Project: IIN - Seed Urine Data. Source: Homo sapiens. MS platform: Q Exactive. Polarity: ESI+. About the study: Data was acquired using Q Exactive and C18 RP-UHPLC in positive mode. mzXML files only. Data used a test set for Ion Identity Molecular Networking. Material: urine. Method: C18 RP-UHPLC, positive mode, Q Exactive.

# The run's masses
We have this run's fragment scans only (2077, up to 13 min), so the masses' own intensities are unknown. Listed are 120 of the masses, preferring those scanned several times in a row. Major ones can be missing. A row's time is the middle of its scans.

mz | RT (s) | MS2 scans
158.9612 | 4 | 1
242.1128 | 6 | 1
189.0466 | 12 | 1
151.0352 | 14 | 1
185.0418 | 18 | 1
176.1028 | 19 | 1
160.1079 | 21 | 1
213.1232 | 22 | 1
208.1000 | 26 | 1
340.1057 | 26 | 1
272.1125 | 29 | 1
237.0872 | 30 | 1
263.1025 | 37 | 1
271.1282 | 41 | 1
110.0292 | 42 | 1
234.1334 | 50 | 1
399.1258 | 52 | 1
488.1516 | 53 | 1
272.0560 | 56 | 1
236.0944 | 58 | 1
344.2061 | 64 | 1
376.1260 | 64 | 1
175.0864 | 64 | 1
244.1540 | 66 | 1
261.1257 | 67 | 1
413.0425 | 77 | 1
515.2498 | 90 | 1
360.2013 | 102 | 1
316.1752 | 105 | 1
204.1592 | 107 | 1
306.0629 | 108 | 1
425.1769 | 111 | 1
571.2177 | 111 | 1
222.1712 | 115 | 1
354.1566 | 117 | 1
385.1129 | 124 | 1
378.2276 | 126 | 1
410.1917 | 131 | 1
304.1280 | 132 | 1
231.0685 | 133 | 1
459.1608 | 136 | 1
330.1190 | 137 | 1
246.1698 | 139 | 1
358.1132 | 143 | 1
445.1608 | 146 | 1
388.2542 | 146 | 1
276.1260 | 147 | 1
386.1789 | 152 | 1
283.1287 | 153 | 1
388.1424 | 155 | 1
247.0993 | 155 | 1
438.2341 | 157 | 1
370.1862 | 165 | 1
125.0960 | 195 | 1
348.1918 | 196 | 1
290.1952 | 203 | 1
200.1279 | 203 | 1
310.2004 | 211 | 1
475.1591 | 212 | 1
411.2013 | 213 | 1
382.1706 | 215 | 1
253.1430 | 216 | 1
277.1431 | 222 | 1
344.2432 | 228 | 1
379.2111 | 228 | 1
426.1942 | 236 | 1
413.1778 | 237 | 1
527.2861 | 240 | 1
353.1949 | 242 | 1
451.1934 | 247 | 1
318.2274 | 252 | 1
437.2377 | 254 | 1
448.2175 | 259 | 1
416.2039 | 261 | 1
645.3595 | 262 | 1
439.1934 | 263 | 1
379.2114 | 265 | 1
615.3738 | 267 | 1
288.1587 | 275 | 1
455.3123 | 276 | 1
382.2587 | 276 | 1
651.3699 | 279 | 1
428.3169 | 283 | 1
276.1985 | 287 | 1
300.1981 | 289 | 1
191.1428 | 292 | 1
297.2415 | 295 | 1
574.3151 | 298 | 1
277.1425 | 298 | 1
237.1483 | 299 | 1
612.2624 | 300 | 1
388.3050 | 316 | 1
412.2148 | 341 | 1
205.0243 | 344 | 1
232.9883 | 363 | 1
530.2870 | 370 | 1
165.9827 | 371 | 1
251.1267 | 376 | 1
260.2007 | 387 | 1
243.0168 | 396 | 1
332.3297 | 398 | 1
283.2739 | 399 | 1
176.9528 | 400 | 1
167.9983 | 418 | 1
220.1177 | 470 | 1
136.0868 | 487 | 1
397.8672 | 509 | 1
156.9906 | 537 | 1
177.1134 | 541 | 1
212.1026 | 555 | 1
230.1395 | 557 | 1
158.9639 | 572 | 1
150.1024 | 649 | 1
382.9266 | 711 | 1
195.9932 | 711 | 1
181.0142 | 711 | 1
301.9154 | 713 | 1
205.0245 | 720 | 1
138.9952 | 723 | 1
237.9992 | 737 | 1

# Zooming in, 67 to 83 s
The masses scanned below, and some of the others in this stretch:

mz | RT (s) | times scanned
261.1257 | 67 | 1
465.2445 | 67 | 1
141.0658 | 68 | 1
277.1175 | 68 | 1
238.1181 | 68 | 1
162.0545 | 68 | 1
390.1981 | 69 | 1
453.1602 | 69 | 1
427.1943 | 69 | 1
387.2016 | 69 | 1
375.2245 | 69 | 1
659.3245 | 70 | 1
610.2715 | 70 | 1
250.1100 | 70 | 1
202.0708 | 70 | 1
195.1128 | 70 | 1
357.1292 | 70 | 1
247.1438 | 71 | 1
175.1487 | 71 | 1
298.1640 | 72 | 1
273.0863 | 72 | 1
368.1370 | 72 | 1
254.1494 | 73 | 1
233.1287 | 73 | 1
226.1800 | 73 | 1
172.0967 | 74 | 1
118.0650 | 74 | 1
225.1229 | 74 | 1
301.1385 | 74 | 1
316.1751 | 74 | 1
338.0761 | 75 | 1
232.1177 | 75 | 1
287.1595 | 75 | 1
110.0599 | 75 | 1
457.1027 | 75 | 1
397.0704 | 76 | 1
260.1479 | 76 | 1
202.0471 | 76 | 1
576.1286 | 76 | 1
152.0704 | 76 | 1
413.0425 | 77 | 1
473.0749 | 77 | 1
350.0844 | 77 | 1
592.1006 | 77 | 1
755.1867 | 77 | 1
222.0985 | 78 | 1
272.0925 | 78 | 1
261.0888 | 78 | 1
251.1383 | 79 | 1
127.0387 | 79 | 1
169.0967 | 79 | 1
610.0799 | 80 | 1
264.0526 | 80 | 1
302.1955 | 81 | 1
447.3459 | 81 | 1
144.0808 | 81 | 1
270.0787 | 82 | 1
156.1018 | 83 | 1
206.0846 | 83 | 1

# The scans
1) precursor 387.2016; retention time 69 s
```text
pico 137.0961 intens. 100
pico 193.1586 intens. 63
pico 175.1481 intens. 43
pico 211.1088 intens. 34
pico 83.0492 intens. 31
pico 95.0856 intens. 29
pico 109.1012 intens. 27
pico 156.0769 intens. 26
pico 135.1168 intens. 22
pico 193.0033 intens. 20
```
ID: By mass alone: 137.0961 C9H13O+, 135.1168 C10H15+, 109.1012 C8H13+, 95.0856 C7H11+, 83.0492 C5H7O+. Tentative formulas, best first: C20H27N4O4+ 0.17.

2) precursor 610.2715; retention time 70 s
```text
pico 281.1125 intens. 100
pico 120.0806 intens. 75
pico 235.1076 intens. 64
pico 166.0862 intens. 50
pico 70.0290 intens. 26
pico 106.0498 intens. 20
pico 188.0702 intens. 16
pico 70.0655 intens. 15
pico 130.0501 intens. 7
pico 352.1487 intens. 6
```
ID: Ion C27H40N5O11+, likely [M+H]+ of C27H39N5O11; structure open.
Peak formulas, by exact mass: 70.0290 C3H4NO+; 70.0655 C4H8N+; 106.0498 C3H8NO3+; 120.0806 C8H10N+; 130.0501 C5H8NO3+; 166.0862 C9H12NO2+; 188.0702 C11H10NO2+; 235.1076 C12H15N2O3+; 281.1125 C13H17N2O5+; 352.1487 C16H22N3O6+

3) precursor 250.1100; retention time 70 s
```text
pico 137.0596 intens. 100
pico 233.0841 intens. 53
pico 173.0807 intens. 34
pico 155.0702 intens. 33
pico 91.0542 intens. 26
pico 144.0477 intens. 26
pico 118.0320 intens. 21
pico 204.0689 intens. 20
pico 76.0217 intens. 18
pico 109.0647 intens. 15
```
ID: Ion formula probably C10H20NO4S+.
Peak formulas, by exact mass: 76.0217 C2H6NS+; 91.0542 C7H7+; 109.0647 C7H9O+; 118.0320 C4H8NOS+; 137.0596 C8H9O2+; 144.0477 C6H10NOS+; 155.0702 C8H11O3+; 173.0807 C8H13O4+ (C2H7NS lost); 204.0689 C8H14NO3S+ (C2H6O lost); 233.0841 C10H17O4S+ (NH3 lost)

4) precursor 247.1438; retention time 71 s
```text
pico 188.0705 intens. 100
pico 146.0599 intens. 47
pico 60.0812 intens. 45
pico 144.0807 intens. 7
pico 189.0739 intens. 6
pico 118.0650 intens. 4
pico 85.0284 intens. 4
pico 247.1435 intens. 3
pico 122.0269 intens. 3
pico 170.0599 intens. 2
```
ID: Hypaphorine, C14H18N2O2, [M+H]+, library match (level 2). SMILES C[N+](C)(C)C(Cc1c[nH]c2ccccc12)C(=O)[O-] A positional isomer or stereoisomer could give the same spectrum. (Organic acids and derivatives / Carboxylic acids and derivatives).
Peak formulas, by exact mass: 60.0812 C3H10N+ protonated trimethylamine; 118.0650 C8H8N+ from *c1c[nH]c2ccccc12; 144.0807 C10H10N+; 146.0599 C9H8NO+; 170.0599 C11H8NO+; 188.0705 C11H10NO2+ (C3H9N lost); 247.1435 C14H19N2O2+ (precursor)

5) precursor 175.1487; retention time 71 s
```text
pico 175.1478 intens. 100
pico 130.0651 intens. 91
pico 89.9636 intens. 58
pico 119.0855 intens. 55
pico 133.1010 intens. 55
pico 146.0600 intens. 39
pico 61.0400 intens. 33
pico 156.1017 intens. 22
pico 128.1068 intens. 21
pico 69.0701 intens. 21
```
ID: Precursor loses C3H6 to 133.1010, C4H8 to 119.0855. By mass alone: 133.1010 C10H13+, 119.0855 C9H11+, 69.0701 C5H9+.

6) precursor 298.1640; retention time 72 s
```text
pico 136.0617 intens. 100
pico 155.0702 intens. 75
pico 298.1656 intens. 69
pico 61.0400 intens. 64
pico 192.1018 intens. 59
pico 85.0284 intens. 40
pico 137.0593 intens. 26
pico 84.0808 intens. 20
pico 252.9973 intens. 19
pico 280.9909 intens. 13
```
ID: Ion formula C15H24NO5+; adduct and structure open. This scan alone may not settle the call.

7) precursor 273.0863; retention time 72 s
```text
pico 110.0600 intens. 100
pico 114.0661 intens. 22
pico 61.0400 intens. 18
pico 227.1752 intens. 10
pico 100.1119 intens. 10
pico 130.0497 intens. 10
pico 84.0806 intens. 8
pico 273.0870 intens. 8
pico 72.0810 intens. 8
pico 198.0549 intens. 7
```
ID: Ion formula probably C14H13N2O4+.
Peak formulas, by exact mass: 110.0600 C6H8NO+; 130.0497 C5H8NO3+; 198.0549 C12H8NO2+ (C2H5NO2 lost); 273.0870 C14H13N2O4+ (precursor)

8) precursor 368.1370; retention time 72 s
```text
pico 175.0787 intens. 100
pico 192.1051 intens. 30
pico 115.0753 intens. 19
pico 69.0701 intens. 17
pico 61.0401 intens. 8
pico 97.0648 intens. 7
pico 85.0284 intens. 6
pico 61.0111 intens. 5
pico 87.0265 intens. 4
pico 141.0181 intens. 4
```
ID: Precursor loses C6H8O6 to 192.1051. Tentative formulas, best first: C14H26NO8S+ 0.56. If C14H26NO8S+: fragment formulas: 192.1051 C8H18NO2S+, 175.0787 C8H15O2S+, 115.0753 C6H11O2+, 97.0648 C6H9O+, 87.0265 C4H7S+, 85.0284 C4H5O2+, 69.0701 C5H9+, 61.0111 C2H5S+.

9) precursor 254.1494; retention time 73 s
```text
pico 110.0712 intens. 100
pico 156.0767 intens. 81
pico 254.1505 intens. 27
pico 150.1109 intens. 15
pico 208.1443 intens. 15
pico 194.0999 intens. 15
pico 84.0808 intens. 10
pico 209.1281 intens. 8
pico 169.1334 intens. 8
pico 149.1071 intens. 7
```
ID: [M+H]+ of C12H19N3O3; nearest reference CCCCCC(=O)NC(Cc1c[nH]cn1)C(=O)O, or a close isomer.
Peak formulas, by exact mass: 84.0808 C5H10N+; 110.0712 C5H8N3+; 156.0767 C6H10N3O2+ (C6H10O lost); 169.1334 C9H17N2O+ (C3H3NO2 lost); 208.1443 C11H18N3O+ (CH2O2 lost); 209.1281 C11H17N2O2+ (CH3NO lost); 254.1505 C12H20N3O3+ (precursor)

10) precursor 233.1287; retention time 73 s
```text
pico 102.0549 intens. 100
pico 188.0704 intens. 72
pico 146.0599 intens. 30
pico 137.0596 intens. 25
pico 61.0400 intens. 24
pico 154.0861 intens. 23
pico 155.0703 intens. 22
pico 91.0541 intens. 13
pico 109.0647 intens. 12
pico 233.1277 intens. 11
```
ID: Precursor loses C2H7N to 188.0704. By mass alone: 154.0861 C8H12NO2+, 109.0647 C7H9O+, 102.0549 C4H8NO2+, 91.0541 C7H7+. Tentative formulas, best first: C13H17N2O2+ 0.21.

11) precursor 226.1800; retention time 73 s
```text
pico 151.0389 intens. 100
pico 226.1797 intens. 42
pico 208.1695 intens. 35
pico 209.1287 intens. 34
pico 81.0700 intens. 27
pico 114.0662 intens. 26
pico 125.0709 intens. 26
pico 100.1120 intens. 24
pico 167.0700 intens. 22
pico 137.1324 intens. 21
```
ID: Ion formula probably C13H24NO2+. This spectrum alone may not be enough to confirm it. Some main peaks are unassigned, so the spectrum may be mixed.

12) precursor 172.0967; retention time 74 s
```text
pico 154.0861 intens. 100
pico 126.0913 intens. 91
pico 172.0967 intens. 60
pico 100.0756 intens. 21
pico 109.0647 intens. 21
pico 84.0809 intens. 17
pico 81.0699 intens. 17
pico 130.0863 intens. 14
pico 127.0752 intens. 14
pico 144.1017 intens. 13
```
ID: Ion formula C8H14NO3+; adduct and structure open.
Peak formulas, by exact mass: 81.0699 C6H9+ (C2H5NO3 lost); 84.0809 C5H10N+ (C3H4O3 lost); 100.0756 C5H10NO+ (C3H4O2 lost); 109.0647 C7H9O+ (CH5NO2 lost); 126.0913 C7H12NO+ (CH2O2 lost); 127.0752 C7H11O2+ (CH3NO lost); 130.0863 C6H12NO2+ (C2H2O lost); 144.1017 C7H14NO2+ (CO lost); 154.0861 C8H12NO2+ (H2O lost); 172.0967 C8H14NO3+ (precursor)

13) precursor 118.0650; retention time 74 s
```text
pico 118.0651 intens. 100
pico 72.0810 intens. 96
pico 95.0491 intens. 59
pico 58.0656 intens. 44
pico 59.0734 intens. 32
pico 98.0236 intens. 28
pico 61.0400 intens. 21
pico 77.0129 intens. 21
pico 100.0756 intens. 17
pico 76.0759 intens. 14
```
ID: Ion formula probably C8H8N+.

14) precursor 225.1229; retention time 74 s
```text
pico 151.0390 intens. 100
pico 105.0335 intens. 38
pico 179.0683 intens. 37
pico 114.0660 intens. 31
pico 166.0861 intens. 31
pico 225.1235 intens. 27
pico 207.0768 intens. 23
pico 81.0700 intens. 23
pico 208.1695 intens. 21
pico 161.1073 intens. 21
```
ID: Tentatively Butalbital, C=CCC1(CC(C)C)C(=O)NC(=O)NC1=O (C11H16N2O3, [M+H]+).
Peak formulas, by exact mass: 81.0700 C6H9+; 105.0335 C7H5O+; 151.0390 C8H7O3+ (C3H10N2 lost); 161.1073 C10H13N2+ (CH2O2 + H2O lost); 166.0861 C9H12NO2+ (C2H5NO lost); 225.1235 C11H17N2O3+ (precursor)
Possible structures for C11H16N2O3 [M+H]+ (probability): Butalbital, C=CCC1(CC(C)C)C(=O)NC(=O)NC1=O: 63%; Vinbarbital, CCC=C(C)C1(CC)C(=O)NC(=O)NC1=O: 15%; Talbutal, C=CCC1(C(C)CC)C(=O)NC(=O)NC1=O: 7%; other: 15%

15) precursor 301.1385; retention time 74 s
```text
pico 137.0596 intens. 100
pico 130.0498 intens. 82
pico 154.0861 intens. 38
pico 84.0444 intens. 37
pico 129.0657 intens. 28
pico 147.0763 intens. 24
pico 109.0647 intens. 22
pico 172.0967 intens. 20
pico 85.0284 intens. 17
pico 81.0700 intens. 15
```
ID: Ion C13H21N2O6+, likely [M+H]+ of C13H20N2O6; structure open. Class: Carboxylic acids and derivatives.
Peak formulas, by exact mass: 81.0700 C6H9+; 84.0444 C4H6NO+; 85.0284 C4H5O2+; 109.0647 C7H9O+; 129.0657 C5H9N2O2+; 130.0498 C5H8NO3+; 137.0596 C8H9O2+; 147.0763 C5H11N2O3+; 154.0861 C8H12NO2+; 172.0967 C8H14NO3+

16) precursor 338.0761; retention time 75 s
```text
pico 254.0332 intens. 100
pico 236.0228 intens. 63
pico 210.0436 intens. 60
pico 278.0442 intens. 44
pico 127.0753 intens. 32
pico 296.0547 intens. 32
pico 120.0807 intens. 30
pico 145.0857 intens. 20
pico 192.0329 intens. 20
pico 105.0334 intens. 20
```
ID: By mass alone: 127.0753 C7H11O2+, 120.0807 C8H10N+.

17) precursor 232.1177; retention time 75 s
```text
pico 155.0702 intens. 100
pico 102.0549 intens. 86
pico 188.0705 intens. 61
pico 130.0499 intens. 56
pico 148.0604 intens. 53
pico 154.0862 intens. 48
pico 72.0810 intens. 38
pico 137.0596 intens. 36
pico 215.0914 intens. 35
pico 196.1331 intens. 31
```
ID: Ion C10H18NO5+, likely [M+H]+ of C10H17NO5; structure open. Class: Carboxylic acids and derivatives.
Peak formulas, by exact mass: 72.0810 C4H10N+; 102.0549 C4H8NO2+; 130.0499 C5H8NO3+; 137.0596 C8H9O2+; 148.0604 C5H10NO4+ (C5H8O lost); 154.0862 C8H12NO2+ (C2H6O3 lost); 155.0702 C8H11O3+ (C2H7NO2 lost); 215.0914 C10H15O5+ (NH3 lost)
Possible structures for C10H17NO5 [M+H]+ (probability): CC(C)CC(=O)NC(CCC(=O)O)C(=O)O: 11%; other: 89%

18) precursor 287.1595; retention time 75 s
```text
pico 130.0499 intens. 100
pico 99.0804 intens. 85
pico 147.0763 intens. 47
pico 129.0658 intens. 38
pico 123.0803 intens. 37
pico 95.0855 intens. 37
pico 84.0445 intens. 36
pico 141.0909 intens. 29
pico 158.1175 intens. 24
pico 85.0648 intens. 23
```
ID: Ion C13H23N2O5+, likely [M+H]+ of C13H22N2O5; structure open.
Peak formulas, by exact mass: 84.0445 C4H6NO+; 85.0648 C5H9O+; 95.0855 C7H11+; 99.0804 C6H11O+; 123.0803 C8H11O+; 129.0658 C5H9N2O2+; 130.0499 C5H8NO3+; 141.0909 C8H13O2+; 147.0763 C5H11N2O3+; 158.1175 C8H16NO2+

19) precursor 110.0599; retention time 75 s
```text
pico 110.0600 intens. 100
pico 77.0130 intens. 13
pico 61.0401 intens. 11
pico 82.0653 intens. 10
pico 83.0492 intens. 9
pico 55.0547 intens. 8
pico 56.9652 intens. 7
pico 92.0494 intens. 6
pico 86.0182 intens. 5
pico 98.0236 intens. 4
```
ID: Ion formula C6H8NO+; adduct and structure open.

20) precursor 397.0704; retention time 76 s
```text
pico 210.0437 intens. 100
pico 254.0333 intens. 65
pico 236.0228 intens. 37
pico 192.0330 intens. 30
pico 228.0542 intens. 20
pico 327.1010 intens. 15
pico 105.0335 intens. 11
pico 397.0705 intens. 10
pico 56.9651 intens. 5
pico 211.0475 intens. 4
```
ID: Tentative formulas, best first: C16H17N2O8S+ 0.27.

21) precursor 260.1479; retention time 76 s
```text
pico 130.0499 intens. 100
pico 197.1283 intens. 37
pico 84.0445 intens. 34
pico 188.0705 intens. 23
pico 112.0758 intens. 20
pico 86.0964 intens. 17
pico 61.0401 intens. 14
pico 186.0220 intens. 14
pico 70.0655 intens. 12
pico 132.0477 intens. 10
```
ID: Ion C12H22NO5+, likely [M+H]+ of C12H21NO5; structure open. This scan alone may not settle the call.
Peak formulas, by exact mass: 70.0655 C4H8N+; 84.0445 C4H6NO+; 86.0964 C5H12N+; 112.0758 C6H10NO+; 130.0499 C5H8NO3+

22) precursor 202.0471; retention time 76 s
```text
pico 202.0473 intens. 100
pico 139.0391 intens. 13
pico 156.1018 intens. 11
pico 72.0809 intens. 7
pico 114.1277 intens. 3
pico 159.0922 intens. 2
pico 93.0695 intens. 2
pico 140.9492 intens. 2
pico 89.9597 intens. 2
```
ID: Ion formula probably C9H9NNaO3+. This ion alone may not settle the call.

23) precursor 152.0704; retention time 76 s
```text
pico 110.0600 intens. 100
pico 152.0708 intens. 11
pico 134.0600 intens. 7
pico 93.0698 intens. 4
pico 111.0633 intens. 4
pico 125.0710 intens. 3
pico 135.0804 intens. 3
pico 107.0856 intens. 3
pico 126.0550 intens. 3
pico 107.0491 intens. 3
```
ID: Ion formula C8H10NO2+; adduct and structure open.
Peak formulas, by exact mass: 93.0698 C7H9+ (CHNO2 lost); 110.0600 C6H8NO+ (C2H2O lost); 134.0600 C8H8NO+ (H2O lost); 152.0708 C8H10NO2+ (precursor)

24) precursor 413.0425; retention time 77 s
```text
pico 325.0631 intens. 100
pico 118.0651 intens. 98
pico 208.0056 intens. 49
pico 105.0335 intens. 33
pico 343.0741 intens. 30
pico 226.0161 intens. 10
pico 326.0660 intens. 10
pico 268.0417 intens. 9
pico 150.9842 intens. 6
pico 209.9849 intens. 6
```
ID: Probably not a sample metabolite as such: iron adduct ion, FeC18H17N2O6+.

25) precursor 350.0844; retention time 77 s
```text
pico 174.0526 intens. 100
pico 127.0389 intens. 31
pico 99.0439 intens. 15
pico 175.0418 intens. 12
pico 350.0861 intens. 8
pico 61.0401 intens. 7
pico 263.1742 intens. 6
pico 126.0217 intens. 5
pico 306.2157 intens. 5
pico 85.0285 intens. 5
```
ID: Tentatively Acetaminophen glucuronide, CC(=O)Nc1ccc(OC2OC(C(=O)O)C(O)C(O)C2O)cc1 or a related isomer (C14H17NO8, [M+Na]+).
Peak formulas, by exact mass: 85.0285 C4H5O2+; 99.0439 C5H7O2+; 127.0389 C6H7O3+; 174.0526 C8H9NNaO2+; 350.0861 C14H17NNaO8+ (precursor)

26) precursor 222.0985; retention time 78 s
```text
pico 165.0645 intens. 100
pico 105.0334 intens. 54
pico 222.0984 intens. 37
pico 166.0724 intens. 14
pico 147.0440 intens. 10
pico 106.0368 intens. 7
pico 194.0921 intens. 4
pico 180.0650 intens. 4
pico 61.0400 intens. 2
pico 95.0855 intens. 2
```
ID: Ion formula C9H12N5O2+; adduct and structure open. Class: Pteridines and derivatives.
Peak formulas, by exact mass: 165.0645 C6H7N5O+•; 166.0724 C6H8N5O+ (C3H4O lost); 222.0984 C9H12N5O2+ (precursor)

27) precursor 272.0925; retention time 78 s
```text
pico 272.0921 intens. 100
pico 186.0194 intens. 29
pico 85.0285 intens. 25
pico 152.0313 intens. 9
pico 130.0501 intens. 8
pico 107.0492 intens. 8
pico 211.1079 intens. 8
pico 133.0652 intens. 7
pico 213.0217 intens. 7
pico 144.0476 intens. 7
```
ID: Ion C10H19NNaO4S+, likely [M+Na]+ of C10H19NO4S; structure open. Class: Carboxylic acids and derivatives.
Peak formulas, by exact mass: 85.0285 C4H5O2+; 107.0492 C7H7O+; 130.0501 C5H8NO3+; 133.0652 C9H9O+; 144.0476 C6H10NOS+; 152.0313 C5H7NNaO3+; 186.0194 C5H9NNaO3S+ (C5H10O lost); 272.0921 C10H19NNaO4S+ (precursor)
Possible structures for C10H19NO4S [M+Na]+ (probability): N-acetylfelinine*, CC(=O)NC(CSC(C)(C)CCO)C(=O)O: 29%; other: 71%

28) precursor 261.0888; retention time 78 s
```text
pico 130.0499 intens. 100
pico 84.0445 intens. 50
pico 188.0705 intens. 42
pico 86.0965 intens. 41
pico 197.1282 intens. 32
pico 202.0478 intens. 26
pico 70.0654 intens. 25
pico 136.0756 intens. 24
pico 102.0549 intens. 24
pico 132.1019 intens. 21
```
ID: Ion formula probably C10H17N2O4S+. This scan alone may not settle the call.
Peak formulas, by exact mass: 70.0654 C4H8N+; 84.0445 C4H6NO+; 86.0965 C5H12N+; 102.0549 C4H8NO2+; 130.0499 C5H8NO3+; 132.1019 C6H14NO2+; 136.0756 C8H10NO+; 197.1282 C10H17N2O2+ (O2S lost)

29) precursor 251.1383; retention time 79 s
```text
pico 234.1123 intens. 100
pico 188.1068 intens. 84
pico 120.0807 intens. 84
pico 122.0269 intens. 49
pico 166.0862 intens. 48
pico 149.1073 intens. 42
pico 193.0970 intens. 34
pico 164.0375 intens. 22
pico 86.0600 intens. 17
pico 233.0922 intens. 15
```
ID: Ion C13H19N2O3+, likely [M+H]+ of C13H18N2O3; structure open. Class: Carboxylic acids and derivatives. This scan alone may not settle the call.
Peak formulas, by exact mass: 86.0600 C4H8NO+; 120.0807 C8H10N+; 149.1073 C9H13N2+; 166.0862 C9H12NO2+ (C4H7NO lost); 188.1068 C12H14NO+ (CH5NO2 lost); 193.0970 C10H13N2O2+ (C3H6O lost); 234.1123 C13H16NO3+ (NH3 lost)
Possible structures for C13H18N2O3 [M+H]+ (probability): 2-(4-aminobutanoylamino)-3-phenylpropanoic acid, NCCCC(=O)NC(Cc1ccccc1)C(=O)O (in silico): 17%; other: 83%

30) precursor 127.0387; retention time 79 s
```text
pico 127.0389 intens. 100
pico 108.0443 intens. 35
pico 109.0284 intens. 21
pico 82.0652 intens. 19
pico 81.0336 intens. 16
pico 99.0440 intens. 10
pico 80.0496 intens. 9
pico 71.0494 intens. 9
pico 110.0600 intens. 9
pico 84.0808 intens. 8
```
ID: Precursor loses H2O to 109.0284, CO to 99.0440, CH2O2 to 81.0336. By mass alone: 109.0284 C6H5O2+, 99.0440 C5H7O2+, 81.0336 C5H5O+, 71.0494 C4H7O+.

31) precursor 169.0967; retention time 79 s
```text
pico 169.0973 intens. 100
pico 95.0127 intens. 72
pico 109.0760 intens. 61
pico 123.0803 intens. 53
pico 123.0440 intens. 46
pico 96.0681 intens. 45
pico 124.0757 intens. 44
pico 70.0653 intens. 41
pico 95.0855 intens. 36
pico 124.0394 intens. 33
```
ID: Tentatively N-(3-aminopropyl)furan-2-carboxamide, NCCCNC(=O)c1ccco1 or a related isomer (C8H12N2O2, [M+H]+).
Peak formulas, by exact mass: 70.0653 C4H8N+ (C4H5NO2 lost); 95.0127 C5H3O2+ (C3H10N2 lost); 95.0855 C7H11+ (CH2N2O2 lost); 109.0760 C6H9N2+ (C2H4O2 lost); 123.0440 C7H7O2+ (CH6N2 lost); 124.0394 C6H6NO2+ (C2H7N lost); 124.0757 C7H10NO+ (CH3NO lost); 169.0973 C8H13N2O2+ (precursor)
Possible structures for C8H12N2O2 [M+H]+ (probability): N-(3-aminopropyl)furan-2-carboxamide, NCCCNC(=O)c1ccco1: 41%; other: 59%

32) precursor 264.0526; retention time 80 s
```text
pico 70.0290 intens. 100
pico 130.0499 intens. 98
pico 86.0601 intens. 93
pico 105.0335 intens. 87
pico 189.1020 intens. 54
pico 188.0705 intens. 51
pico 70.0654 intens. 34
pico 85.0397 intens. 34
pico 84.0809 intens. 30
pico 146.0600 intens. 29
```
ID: Ion formula probably C9H14NO6S+. This ion alone may not settle the call.
Peak formulas, by exact mass: 105.0335 C7H5O+

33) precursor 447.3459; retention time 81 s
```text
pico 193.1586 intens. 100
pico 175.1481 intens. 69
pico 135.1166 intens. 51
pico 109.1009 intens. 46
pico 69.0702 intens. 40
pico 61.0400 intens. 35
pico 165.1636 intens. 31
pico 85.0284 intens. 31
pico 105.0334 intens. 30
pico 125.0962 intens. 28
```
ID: By mass alone: 165.1636 C12H21+, 135.1166 C10H15+, 125.0962 C8H13O+, 109.1009 C8H13+, 85.0284 C4H5O2+, 69.0702 C5H9+.

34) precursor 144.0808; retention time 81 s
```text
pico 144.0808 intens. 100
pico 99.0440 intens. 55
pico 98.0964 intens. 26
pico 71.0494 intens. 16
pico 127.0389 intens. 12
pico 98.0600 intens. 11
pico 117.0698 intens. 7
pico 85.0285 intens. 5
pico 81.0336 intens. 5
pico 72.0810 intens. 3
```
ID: Ion formula probably C10H10N+. This scan alone may not settle the call.

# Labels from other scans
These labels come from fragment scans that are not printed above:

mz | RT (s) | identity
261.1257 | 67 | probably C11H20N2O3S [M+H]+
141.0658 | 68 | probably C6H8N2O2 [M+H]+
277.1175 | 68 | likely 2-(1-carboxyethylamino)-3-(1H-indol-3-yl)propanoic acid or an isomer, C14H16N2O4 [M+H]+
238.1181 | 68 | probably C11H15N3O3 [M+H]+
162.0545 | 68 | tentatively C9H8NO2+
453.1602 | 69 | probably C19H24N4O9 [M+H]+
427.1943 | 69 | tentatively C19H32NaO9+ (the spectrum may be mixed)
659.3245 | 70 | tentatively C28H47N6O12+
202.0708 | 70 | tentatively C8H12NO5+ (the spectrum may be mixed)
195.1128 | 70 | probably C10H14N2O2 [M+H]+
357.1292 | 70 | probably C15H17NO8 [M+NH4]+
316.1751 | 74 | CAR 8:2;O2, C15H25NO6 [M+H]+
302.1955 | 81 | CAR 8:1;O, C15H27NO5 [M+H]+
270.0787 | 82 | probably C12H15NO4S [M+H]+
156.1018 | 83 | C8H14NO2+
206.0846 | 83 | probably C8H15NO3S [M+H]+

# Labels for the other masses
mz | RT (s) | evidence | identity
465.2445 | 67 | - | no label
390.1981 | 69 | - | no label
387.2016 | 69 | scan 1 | no label
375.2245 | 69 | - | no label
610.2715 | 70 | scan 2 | probably C27H39N5O11 [M+H]+
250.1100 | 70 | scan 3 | tentatively C10H20NO4S+
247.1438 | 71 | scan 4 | putatively Hypaphorine, C14H18N2O2 [M+H]+
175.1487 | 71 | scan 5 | no label
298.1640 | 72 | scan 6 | probably C15H24NO5+
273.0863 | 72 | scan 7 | tentatively C14H13N2O4+
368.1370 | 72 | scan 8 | no label
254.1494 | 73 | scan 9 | tentatively CCCCCC(=O)NC(Cc1c[nH]cn1)C(=O)O or an isomer, C12H19N3O3 [M+H]+
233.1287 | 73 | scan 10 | no label
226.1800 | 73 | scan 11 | tentatively C13H24NO2+ (the spectrum may be mixed)
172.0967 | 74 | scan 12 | C8H14NO3+
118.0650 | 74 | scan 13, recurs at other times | tentatively C8H8N+ (perhaps background, or a peak's tail)
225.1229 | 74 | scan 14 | tentatively Butalbital, C11H16N2O3 [M+H]+
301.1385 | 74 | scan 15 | probably C13H20N2O6 [M+H]+
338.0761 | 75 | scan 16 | no label
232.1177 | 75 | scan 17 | probably C10H17NO5 [M+H]+
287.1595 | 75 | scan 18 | probably C13H22N2O5 [M+H]+
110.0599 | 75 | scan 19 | probably C6H8NO+
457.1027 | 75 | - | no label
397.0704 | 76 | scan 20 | no label
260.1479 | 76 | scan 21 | probably C12H21NO5 [M+H]+
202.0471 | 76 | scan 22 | tentatively C9H9NNaO3+
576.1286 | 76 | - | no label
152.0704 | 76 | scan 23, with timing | probably [M+H-NH3]+ of the molecule that gives 169.0967 (tentatively N-(3-aminopropyl)furan-2-carboxamide or an isomer)
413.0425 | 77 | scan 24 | probably an iron adduct ion
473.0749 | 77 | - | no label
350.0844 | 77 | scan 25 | tentatively Acetaminophen glucuronide or an isomer, C14H17NO8 [M+Na]+
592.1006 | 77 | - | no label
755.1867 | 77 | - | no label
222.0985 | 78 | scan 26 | C9H12N5O2+
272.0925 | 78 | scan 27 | probably C10H19NO4S [M+Na]+
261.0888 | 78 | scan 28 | tentatively C10H17N2O4S+
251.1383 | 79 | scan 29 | probably C13H18N2O3 [M+H]+
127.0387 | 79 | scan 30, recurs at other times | no label (perhaps background, or a peak's tail)
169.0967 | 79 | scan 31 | tentatively N-(3-aminopropyl)furan-2-carboxamide or an isomer, C8H12N2O2 [M+H]+
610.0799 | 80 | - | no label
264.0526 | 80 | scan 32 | tentatively C9H14NO6S+
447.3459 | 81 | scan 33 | no label
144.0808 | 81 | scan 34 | tentatively C10H10N+

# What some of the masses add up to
- At 79 s, 2 masses probably come from one molecule, tentatively N-(3-aminopropyl)furan-2-carboxamide or an isomer (C8H12N2O2): 169.0967 [M+H]+ and 152.0704 [M+H-NH3]+.